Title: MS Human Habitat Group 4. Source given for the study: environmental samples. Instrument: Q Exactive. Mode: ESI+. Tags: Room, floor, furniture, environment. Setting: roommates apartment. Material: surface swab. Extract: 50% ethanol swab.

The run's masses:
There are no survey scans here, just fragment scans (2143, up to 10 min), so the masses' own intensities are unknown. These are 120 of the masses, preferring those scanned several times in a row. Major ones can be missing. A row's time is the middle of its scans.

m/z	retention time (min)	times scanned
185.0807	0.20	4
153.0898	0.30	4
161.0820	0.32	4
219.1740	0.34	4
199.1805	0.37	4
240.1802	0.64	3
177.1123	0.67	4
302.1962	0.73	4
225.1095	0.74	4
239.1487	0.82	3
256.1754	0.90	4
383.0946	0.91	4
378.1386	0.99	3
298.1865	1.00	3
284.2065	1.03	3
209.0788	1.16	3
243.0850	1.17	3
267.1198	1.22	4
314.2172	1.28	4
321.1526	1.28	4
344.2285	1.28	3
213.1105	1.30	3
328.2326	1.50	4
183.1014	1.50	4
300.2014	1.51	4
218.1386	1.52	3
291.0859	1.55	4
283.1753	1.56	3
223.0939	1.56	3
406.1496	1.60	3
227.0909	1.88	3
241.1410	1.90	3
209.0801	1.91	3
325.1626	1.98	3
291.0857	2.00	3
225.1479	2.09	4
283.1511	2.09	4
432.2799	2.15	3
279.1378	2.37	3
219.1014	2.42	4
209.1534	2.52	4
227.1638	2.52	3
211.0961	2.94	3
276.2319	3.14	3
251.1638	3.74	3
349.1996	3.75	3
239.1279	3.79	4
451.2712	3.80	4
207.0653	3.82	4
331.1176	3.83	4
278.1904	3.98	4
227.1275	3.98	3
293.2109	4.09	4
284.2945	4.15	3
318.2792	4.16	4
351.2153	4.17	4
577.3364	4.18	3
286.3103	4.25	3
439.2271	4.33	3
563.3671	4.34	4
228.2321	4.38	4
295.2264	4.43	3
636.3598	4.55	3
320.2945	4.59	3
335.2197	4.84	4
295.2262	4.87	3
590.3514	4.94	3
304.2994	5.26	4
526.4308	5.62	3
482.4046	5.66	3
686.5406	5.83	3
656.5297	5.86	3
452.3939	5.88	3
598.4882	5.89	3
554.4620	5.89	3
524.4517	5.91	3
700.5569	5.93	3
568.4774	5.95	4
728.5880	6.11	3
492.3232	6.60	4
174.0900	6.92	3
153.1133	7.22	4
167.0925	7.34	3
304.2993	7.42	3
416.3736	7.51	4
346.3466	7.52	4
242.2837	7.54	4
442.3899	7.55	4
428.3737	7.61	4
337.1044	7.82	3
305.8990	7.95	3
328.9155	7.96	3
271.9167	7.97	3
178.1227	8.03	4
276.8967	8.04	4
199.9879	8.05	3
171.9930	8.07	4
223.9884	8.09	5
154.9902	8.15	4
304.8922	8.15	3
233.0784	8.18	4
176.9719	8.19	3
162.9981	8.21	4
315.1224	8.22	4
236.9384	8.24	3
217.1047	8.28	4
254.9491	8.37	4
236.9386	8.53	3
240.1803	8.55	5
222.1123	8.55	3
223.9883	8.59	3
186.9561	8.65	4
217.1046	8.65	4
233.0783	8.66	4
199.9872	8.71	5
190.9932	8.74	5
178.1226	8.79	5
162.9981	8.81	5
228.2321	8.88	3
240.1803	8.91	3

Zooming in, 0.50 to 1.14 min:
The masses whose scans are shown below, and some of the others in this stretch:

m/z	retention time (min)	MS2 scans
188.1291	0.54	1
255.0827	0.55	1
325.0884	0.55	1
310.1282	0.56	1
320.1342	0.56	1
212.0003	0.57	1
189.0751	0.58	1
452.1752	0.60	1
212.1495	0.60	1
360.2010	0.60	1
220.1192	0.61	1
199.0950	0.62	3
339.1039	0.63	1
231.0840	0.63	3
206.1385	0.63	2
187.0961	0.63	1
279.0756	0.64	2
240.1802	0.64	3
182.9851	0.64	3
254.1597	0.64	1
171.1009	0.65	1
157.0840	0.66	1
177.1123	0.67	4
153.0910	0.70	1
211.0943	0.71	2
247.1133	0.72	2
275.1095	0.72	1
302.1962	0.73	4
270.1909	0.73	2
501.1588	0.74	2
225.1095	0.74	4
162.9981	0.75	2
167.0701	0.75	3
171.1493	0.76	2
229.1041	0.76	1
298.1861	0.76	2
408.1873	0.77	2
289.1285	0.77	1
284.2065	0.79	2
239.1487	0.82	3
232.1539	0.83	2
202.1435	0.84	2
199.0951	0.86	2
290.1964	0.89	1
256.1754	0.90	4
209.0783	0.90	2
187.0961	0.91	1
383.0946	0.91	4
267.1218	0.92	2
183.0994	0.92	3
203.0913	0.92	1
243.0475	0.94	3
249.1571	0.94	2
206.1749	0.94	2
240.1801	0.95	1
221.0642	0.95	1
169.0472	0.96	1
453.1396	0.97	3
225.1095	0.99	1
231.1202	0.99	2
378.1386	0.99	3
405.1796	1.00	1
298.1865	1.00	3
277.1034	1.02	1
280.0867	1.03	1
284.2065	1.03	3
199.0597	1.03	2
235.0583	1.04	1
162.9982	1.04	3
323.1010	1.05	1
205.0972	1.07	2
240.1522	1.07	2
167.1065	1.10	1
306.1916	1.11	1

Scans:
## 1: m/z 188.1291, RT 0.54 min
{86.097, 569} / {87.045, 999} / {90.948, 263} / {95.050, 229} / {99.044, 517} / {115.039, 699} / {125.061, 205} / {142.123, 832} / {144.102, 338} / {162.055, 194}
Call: C9H18NO3+; most likely C9H17NO3 as [M+H]+. No structure assigned.
Peaks:
- 86.097 C5H12N+
- 87.045 C4H7O2+
- 95.050 C6H7O+
- 99.044 C5H7O2+ loss of C4H11NO
- 115.039 C5H7O3+ loss of C4H11N
- 142.123 C8H16NO+ loss of CH2O2
- 144.102 C7H14NO2+ loss of C2H4O

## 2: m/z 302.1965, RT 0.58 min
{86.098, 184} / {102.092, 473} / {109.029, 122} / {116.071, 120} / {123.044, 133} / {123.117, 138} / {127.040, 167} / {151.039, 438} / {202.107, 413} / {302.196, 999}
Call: [M+H]+ of C15H27NO5; best candidate, uncertain: CC1(C)CC(OC(=O)CCC(=O)O)CC(C)(C)N1CCO. This scan alone may not settle the call.
Peaks:
- 102.092 C5H12NO+
- 109.029 C6H5O2+
- 116.071 C5H10NO2+
- 123.044 C7H7O2+
- 123.117 C9H15+
- 151.039 C8H7O3+
- 202.107 C9H16NO4+
- 302.196 C15H28NO5+ (precursor)
Chance of each structure for C15H27NO5 [M+H]+:
- CC1(C)CC(OC(=O)CCC(=O)O)CC(C)(C)N1CCO (56%)
- something else (44%)

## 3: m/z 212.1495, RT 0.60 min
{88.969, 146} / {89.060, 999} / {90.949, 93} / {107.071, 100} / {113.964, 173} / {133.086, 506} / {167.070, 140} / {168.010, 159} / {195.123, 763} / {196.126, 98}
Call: Best ion formula, uncertain: C8H22NO5+.
Peaks:
- 89.060 C4H9O2+
- 107.071 C4H11O3+
- 195.123 C8H19O5+ loss of NH3

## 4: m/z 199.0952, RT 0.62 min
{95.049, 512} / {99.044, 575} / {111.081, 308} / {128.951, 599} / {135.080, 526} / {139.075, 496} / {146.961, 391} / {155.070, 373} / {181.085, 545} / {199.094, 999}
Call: Precursor loses H2O to 181.085, C2H4O2 to 139.075, CH2O2 + H2O to 135.080. Fragments with one fitting formula: 155.070 C8H11O3+, 135.080 C9H11O+, 111.081 C7H11O+, 99.044 C5H7O2+, 95.049 C6H7O+. No formula scored well. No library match.

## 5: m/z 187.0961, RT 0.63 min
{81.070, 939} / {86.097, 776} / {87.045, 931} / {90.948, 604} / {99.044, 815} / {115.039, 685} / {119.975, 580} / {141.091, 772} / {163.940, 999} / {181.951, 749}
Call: Precursor loses CH2O2 to 141.091. Fragments with one fitting formula: 141.091 C8H13O2+, 115.039 C5H7O3+, 99.044 C5H7O2+, 87.045 C4H7O2+, 81.070 C6H9+. No formula scored well. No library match.

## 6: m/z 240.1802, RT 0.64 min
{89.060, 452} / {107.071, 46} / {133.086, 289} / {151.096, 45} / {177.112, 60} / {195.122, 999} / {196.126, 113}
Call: [M+NH4]+ of C10H22O5, probably 3,6,9,12-Tetraoxatetradecan-1-ol, CCOCCOCCOCCOCCO. Class: Organooxygen compounds.
Peaks:
- 89.060 C4H9O2+
- 107.071 C4H11O3+
- 151.096 C6H15O4+ loss of C4H11NO
- 177.112 C8H17O4+
- 195.122 C8H19O5+ loss of C2H7N
Chance of each structure for C10H22O5 [M+NH4]+:
- 3,6,9,12-Tetraoxatetradecan-1-ol, CCOCCOCCOCCOCCO (73%)
- something else (27%)

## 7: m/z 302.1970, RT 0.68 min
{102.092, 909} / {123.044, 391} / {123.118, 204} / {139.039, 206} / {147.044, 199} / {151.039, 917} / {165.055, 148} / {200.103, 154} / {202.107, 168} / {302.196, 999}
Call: [M+H]+ of C15H27NO5; best candidate, uncertain: CC1(C)CC(OC(=O)CCC(=O)O)CC(C)(C)N1CCO. This scan alone may not settle the call.
Peaks:
- 102.092 C5H12NO+
- 123.044 C7H7O2+
- 139.039 C7H7O3+
- 147.044 C9H7O2+
- 151.039 C8H7O3+
- 165.055 C9H9O3+
- 202.107 C9H16NO4+
- 302.196 C15H28NO5+ (precursor)
Chance of each structure for C15H27NO5 [M+H]+:
- CC1(C)CC(OC(=O)CCC(=O)O)CC(C)(C)N1CCO (60%)
- something else (40%)

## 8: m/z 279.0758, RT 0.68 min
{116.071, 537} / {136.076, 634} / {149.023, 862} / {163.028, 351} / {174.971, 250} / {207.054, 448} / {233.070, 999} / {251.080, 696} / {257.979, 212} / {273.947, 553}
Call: Best ion formula, uncertain: C16H11N2O3+. This spectrum alone may not be enough to confirm it.

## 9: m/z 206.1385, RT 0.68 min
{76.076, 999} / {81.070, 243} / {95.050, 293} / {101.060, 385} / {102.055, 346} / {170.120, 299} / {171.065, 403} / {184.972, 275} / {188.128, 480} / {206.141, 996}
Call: Precursor loses H2O to 188.128. Fragments with one fitting formula: 102.055 C4H8NO2+, 101.060 C5H9O2+, 76.076 C3H10NO+. No formula scored well. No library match.

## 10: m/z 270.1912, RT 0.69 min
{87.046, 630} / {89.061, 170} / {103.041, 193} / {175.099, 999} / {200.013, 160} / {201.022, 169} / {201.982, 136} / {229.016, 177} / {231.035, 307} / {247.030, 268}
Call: Best ion formula, uncertain: C11H28NO6+. This scan alone may not settle the call. Much of the strong signal is not assigned to this ion.

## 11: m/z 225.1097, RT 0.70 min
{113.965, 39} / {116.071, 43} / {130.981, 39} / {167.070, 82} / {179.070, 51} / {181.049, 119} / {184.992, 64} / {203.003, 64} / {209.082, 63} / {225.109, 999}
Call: Best ion formula, uncertain: C10H18NaO4+. This scan alone may not settle the call.

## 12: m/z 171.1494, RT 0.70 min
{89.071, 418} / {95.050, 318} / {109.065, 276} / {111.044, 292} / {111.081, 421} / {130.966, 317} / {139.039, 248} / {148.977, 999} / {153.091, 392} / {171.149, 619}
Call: Best ion formula, uncertain: C9H19N2O+. This scan alone may not settle the call. Much of the strong signal is not assigned to this ion.

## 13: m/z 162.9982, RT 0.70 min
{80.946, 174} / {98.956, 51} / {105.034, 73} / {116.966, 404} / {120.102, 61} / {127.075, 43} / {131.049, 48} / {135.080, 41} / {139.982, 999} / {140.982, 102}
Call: Likely inorganic or metal-containing ion.

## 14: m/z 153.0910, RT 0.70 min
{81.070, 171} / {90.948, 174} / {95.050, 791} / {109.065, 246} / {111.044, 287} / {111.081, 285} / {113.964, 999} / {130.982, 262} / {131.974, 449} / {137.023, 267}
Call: C9H13O2+; most likely C9H12O2 as [M+H]+. No structure assigned.
Peaks:
- 81.070 C6H9+ loss of C3H4O2
- 95.050 C6H7O+ loss of C3H6O
- 109.065 C7H9O+ loss of C2H4O
- 111.044 C6H7O2+ loss of C3H6
- 111.081 C7H11O+ loss of C2H2O

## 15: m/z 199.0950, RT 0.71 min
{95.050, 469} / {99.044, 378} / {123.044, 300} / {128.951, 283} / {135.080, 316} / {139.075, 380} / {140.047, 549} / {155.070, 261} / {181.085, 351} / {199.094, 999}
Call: Precursor loses H2O to 181.085, C2H4O2 to 139.075. Fragments with one fitting formula: 155.070 C8H11O3+, 135.080 C9H11O+, 123.044 C7H7O2+, 99.044 C5H7O2+, 95.050 C6H7O+. No formula scored well. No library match.

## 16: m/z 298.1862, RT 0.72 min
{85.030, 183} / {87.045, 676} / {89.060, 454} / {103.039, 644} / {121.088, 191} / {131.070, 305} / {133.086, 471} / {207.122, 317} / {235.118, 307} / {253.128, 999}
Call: Best ion formula, uncertain: C12H28NO7+.
Peaks:
- 87.045 C4H7O2+
- 89.060 C4H9O2+
- 103.039 C4H7O3+
- 131.070 C6H11O3+
- 207.122 C9H19O5+ loss of C3H9NO2
- 235.118 C10H19O6+
- 253.128 C10H21O7+ loss of C2H7N

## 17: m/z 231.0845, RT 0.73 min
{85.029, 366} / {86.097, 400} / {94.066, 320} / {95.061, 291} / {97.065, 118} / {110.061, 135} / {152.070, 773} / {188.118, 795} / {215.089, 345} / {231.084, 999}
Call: Fragments with one fitting formula: 152.070 C8H10NO2+, 110.061 C6H8NO+, 95.061 C5H7N2+, 94.066 C6H8N+. No formula scored well. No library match.

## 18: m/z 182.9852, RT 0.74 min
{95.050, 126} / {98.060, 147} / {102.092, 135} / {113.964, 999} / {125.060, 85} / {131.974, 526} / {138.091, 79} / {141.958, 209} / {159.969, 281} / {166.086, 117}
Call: Reads as iron adduct ion (FeC5H7N2O2+). This scan alone may not settle the call.

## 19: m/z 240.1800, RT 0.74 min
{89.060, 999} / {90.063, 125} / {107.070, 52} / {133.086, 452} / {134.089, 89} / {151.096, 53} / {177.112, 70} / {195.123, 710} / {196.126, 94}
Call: [M+NH4]+ of C10H22O5, probably 3,6,9,12-Tetraoxatetradecan-1-ol, CCOCCOCCOCCOCCO. Class: Organooxygen compounds.
Peaks:
- 89.060 C4H9O2+
- 107.070 C4H11O3+
- 151.096 C6H15O4+ loss of C4H11NO
- 177.112 C8H17O4+
- 195.123 C8H19O5+ loss of C2H7N
Chance of each structure for C10H22O5 [M+NH4]+:
- 3,6,9,12-Tetraoxatetradecan-1-ol, CCOCCOCCOCCOCCO (73%)
- something else (27%)

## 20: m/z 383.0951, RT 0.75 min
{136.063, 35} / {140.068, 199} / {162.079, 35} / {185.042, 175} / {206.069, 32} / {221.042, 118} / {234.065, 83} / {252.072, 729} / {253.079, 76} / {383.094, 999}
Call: Best ion formula, uncertain: C15H20NaO10+.

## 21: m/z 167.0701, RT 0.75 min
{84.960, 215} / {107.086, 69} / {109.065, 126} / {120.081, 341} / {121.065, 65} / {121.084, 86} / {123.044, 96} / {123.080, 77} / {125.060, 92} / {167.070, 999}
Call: Precursor loses C2H2O to 125.060, CO2 to 123.080, CH2O2 to 121.065. Fragments with one fitting formula: 125.060 C7H9O2+, 123.080 C8H11O+, 123.044 C7H7O2+, 121.065 C8H9O+, 109.065 C7H9O+, 107.086 C8H11+. No formula scored well. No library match.

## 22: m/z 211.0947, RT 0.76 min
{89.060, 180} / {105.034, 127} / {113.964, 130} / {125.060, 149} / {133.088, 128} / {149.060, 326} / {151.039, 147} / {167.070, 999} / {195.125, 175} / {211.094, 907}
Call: Best ion formula, uncertain: C9H16NaO4+. This spectrum alone may not be enough to confirm it.

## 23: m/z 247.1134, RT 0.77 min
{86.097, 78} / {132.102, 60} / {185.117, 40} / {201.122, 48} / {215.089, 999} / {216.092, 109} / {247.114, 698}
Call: Fragments with one fitting formula: 86.097 C5H12N+. No formula scored well. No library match.

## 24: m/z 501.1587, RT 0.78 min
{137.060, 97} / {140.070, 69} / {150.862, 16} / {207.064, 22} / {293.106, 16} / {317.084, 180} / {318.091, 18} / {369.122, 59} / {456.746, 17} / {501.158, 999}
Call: [M+Na]+ of C20H30O13; a weak lead is COc1cc(OC)c(OC2OC(COC3OCC(O)(CO)C3O)C(O)C(O)C2O)c(OC)c1 or something close to it. Class: Organooxygen compounds.
Peaks:
- 137.060 C8H9O2+
- 207.064 C9H12NaO4+
- 317.084 C11H18NaO9+
- 501.158 C20H30NaO13+ (precursor)

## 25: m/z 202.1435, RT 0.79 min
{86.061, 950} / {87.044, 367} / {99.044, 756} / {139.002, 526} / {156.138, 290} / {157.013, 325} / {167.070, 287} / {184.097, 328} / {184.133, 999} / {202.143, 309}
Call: C10H20NO3+; most likely C10H19NO3 as [M+H]+. No structure assigned.
Peaks:
- 86.061 C4H8NO+
- 87.044 C4H7O2+
- 99.044 C5H7O2+
- 156.138 C9H18NO+ loss of CH2O2
- 184.133 C10H18NO2+ loss of H2O
- 202.143 C10H20NO3+ (precursor)

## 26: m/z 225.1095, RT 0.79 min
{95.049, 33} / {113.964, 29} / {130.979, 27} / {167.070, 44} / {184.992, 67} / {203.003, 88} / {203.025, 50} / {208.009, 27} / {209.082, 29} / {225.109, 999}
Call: Best ion formula, uncertain: C10H18NaO4+.

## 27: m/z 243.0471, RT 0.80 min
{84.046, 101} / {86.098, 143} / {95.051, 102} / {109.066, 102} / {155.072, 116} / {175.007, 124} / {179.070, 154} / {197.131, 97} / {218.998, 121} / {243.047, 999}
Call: No formula scored well. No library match.

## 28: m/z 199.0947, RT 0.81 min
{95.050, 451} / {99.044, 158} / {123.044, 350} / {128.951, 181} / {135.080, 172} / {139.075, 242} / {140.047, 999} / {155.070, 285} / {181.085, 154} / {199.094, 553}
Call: Precursor loses H2O to 181.085. Fragments with one fitting formula: 155.070 C8H11O3+, 135.080 C9H11O+, 123.044 C7H7O2+. No formula scored well. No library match.

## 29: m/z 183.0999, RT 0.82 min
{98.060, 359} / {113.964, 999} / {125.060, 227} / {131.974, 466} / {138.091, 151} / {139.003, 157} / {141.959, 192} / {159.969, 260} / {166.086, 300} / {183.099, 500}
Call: The ion is C6H11N6O+. Much of the strong signal is not assigned to this ion.

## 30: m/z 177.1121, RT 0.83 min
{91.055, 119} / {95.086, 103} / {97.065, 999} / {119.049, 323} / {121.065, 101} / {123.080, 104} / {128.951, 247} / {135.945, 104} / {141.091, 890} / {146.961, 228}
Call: C8H17O4+; most likely C8H16O4 as [M+H]+. No structure assigned.
Peaks:
- 91.055 C7H7+
- 95.086 C7H11+
- 97.065 C6H9O+
- 123.080 C8H11O+ loss of 3 H2O
- 141.091 C8H13O2+ loss of 2 H2O
Chance of each structure for C8H16O4 [M+H]+:
- CC(O)C1(O)CCC(O)OC1C (in silico) (18%)
- 2,3-Dihydropyrenophorolic acid, CC(O)CCC(O)CCC(=O)O (4%)
- something else (78%)

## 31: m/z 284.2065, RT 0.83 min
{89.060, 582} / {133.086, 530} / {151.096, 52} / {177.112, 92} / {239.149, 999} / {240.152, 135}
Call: [M+NH4]+ of C12H26O6; best candidate, uncertain: 3,6,9,12,15-Pentaoxaheptadecan-1-ol, CCOCCOCCOCCOCCOCCO. Class: Organooxygen compounds.
Peaks:
- 89.060 C4H9O2+
- 151.096 C6H15O4+
- 239.149 C10H23O6+ loss of C2H7N
Chance of each structure for C12H26O6 [M+NH4]+:
- 3,6,9,12,15-Pentaoxaheptadecan-1-ol, CCOCCOCCOCCOCCOCCO (55%)
- something else (45%)

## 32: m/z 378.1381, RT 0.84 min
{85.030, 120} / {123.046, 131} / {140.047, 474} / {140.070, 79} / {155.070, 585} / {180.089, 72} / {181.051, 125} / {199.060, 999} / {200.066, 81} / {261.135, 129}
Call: Glucosyringic acid, COc1cc(C(=O)O)cc(OC)c1OC1OC(CO)C(O)C(O)C1O or a close isomer (C15H20O10, [M+NH4]+). Class: Tannins.
Peaks:
- 140.047 C7H8O3+•
- 155.070 C8H11O3+
- 181.051 C12H7NO+•
- 199.060 C9H11O5+
Chance of each structure for C15H20O10 [M+NH4]+:
- Glucosyringic acid, COc1cc(C(=O)O)cc(OC)c1OC1OC(CO)C(O)C(O)C1O (40%)
- Benzoic acid + 1O, 2MeO, O-Hex, COc1cc(C(=O)OC2OC(CO)C(O)C(O)C2O)cc(OC)c1O (12%)
- something else (48%)

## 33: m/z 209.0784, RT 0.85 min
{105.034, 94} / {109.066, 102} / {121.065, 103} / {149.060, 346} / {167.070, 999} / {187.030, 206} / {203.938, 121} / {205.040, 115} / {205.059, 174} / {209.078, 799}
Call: C9H14NaO4+; most likely C9H14O4 as [M+Na]+. No structure assigned. This scan alone may not settle the call.
Peaks:
- 105.034 C7H5O+
- 121.065 C8H9O+
- 149.060 C9H9O2+
- 167.070 C9H11O3+
- 209.078 C9H14NaO4+ (precursor)

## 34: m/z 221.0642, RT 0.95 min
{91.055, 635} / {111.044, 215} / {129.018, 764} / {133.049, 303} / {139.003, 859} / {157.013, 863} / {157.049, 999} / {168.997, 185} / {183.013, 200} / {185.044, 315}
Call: Precursor loses 2 H2O to 185.044, CH2O2 + H2O to 157.049. Fragments with one fitting formula: 129.018 C5H5O4+, 111.044 C6H7O2+, 91.055 C7H7+. No formula scored well. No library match.

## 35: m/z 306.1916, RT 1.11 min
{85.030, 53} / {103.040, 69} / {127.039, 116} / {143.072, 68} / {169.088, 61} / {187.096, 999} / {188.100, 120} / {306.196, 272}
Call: Ranked ion formulas (unconfirmed): C14H28NO6+ 0.11. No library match.

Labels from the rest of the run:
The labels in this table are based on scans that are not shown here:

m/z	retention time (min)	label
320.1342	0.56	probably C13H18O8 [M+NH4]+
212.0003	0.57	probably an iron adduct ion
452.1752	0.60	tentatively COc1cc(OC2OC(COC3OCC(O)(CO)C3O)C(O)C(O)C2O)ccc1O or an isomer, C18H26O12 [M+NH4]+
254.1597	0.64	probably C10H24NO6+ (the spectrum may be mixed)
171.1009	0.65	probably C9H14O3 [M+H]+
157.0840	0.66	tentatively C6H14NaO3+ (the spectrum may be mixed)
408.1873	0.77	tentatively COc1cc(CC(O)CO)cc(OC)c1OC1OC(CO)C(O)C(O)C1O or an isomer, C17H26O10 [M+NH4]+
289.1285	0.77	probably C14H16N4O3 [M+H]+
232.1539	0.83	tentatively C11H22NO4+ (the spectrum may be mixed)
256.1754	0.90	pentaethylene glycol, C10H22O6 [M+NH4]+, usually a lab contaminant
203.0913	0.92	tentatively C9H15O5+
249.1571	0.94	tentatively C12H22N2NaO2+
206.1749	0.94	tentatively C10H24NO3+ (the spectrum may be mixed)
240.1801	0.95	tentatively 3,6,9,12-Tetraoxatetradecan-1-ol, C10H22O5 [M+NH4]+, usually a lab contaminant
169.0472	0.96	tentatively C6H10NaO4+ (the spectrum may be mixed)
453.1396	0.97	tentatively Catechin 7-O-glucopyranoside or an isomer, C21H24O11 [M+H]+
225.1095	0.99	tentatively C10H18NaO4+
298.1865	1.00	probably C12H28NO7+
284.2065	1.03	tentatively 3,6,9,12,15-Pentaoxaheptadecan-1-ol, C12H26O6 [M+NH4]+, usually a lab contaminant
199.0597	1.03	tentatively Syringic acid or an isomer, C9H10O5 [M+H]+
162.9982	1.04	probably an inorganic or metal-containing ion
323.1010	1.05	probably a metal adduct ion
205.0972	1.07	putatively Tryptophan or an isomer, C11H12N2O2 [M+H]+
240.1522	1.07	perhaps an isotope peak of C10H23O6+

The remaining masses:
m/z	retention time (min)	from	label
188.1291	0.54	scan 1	probably C9H17NO3 [M+H]+
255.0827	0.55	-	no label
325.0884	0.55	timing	probably [M+Na]+ of the molecule that gives 320.1342 (C13H18O8)
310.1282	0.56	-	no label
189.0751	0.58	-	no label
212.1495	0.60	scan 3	tentatively C8H22NO5+
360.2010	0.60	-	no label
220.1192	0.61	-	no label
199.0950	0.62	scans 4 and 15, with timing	probably [M+Na]+ of the molecule that gives 177.1123 (C8H16O4)
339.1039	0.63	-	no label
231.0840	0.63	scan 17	no label
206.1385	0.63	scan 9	no label
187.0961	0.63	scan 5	no label
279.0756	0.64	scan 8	tentatively C16H11N2O3+
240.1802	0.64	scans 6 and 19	likely 3,6,9,12-Tetraoxatetradecan-1-ol, C10H22O5 [M+NH4]+, usually a lab contaminant
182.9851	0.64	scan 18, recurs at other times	probably an iron adduct ion (perhaps background, or a peak's tail)
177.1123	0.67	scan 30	probably C8H16O4 [M+H]+
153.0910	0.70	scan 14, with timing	probably [M+H-H2O]+ of the molecule that gives 171.1009 (C9H14O3)
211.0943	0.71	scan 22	tentatively C9H16NaO4+
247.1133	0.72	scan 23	no label
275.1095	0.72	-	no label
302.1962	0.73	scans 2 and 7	tentatively CC1(C)CC(OC(=O)CCC(=O)O)CC(C)(C)N1CCO, C15H27NO5 [M+H]+, usually a lab contaminant
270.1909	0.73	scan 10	tentatively C11H28NO6+ (the spectrum may be mixed)
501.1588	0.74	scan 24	tentatively COc1cc(OC)c(OC2OC(COC3OCC(O)(CO)C3O)C(O)C(O)C2O)c(OC)c1 or an isomer, C20H30O13 [M+Na]+
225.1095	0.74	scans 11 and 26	tentatively C10H18NaO4+
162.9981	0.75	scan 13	probably an inorganic or metal-containing ion
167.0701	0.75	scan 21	no label
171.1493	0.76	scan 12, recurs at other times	tentatively C9H19N2O+ (the spectrum may be mixed) (perhaps background, or a peak's tail)
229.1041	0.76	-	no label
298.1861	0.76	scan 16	tentatively C12H28NO7+
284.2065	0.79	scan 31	tentatively 3,6,9,12,15-Pentaoxaheptadecan-1-ol, C12H26O6 [M+NH4]+, usually a lab contaminant
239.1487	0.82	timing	probably [M+H]+ of the molecule that gives 256.1754 (pentaethylene glycol), usually a lab contaminant
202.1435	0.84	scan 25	probably C10H19NO3 [M+H]+
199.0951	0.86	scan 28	no label
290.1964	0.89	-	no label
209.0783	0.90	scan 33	probably C9H14O4 [M+Na]+
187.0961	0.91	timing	probably [M+H]+ of the molecule that gives 209.0783 (C9H14O4)
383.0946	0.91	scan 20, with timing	probably [M+Na]+ of the molecule that gives 378.1386 (Glucosyringic acid or an isomer)
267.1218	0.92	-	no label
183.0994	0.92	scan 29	probably C6H11N6O+ (the spectrum may be mixed)
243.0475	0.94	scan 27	no label
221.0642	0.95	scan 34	no label
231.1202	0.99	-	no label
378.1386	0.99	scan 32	Glucosyringic acid or an isomer, C15H20O10 [M+NH4]+
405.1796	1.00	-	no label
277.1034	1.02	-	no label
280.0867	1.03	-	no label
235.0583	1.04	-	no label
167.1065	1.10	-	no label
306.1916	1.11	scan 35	no label

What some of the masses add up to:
- At 0.56 min, 2 masses probably come from one molecule, C13H18O8: 320.1342 [M+NH4]+ and 325.0884 [M+Na]+.
- At 0.65 min, 2 masses probably come from one molecule, C9H14O3: 171.1009 [M+H]+ and 153.0910 [M+H-H2O]+.
- At 0.67 min, 2 masses probably come from one molecule, C8H16O4: 177.1123 [M+H]+ and 199.0950 [M+Na]+.
- At 0.90 min, 2 masses probably come from one molecule, pentaethylene glycol (C10H22O6), usually a lab contaminant: 256.1754 [M+NH4]+ and 239.1487 [M+H]+.
- At 0.90 min, 2 masses probably come from one molecule, C9H14O4: 209.0783 [M+Na]+ and 187.0961 [M+H]+.
- At 0.99 min, 2 masses probably come from one molecule, Glucosyringic acid or an isomer (C15H20O10): 378.1386 [M+NH4]+ and 383.0946 [M+Na]+.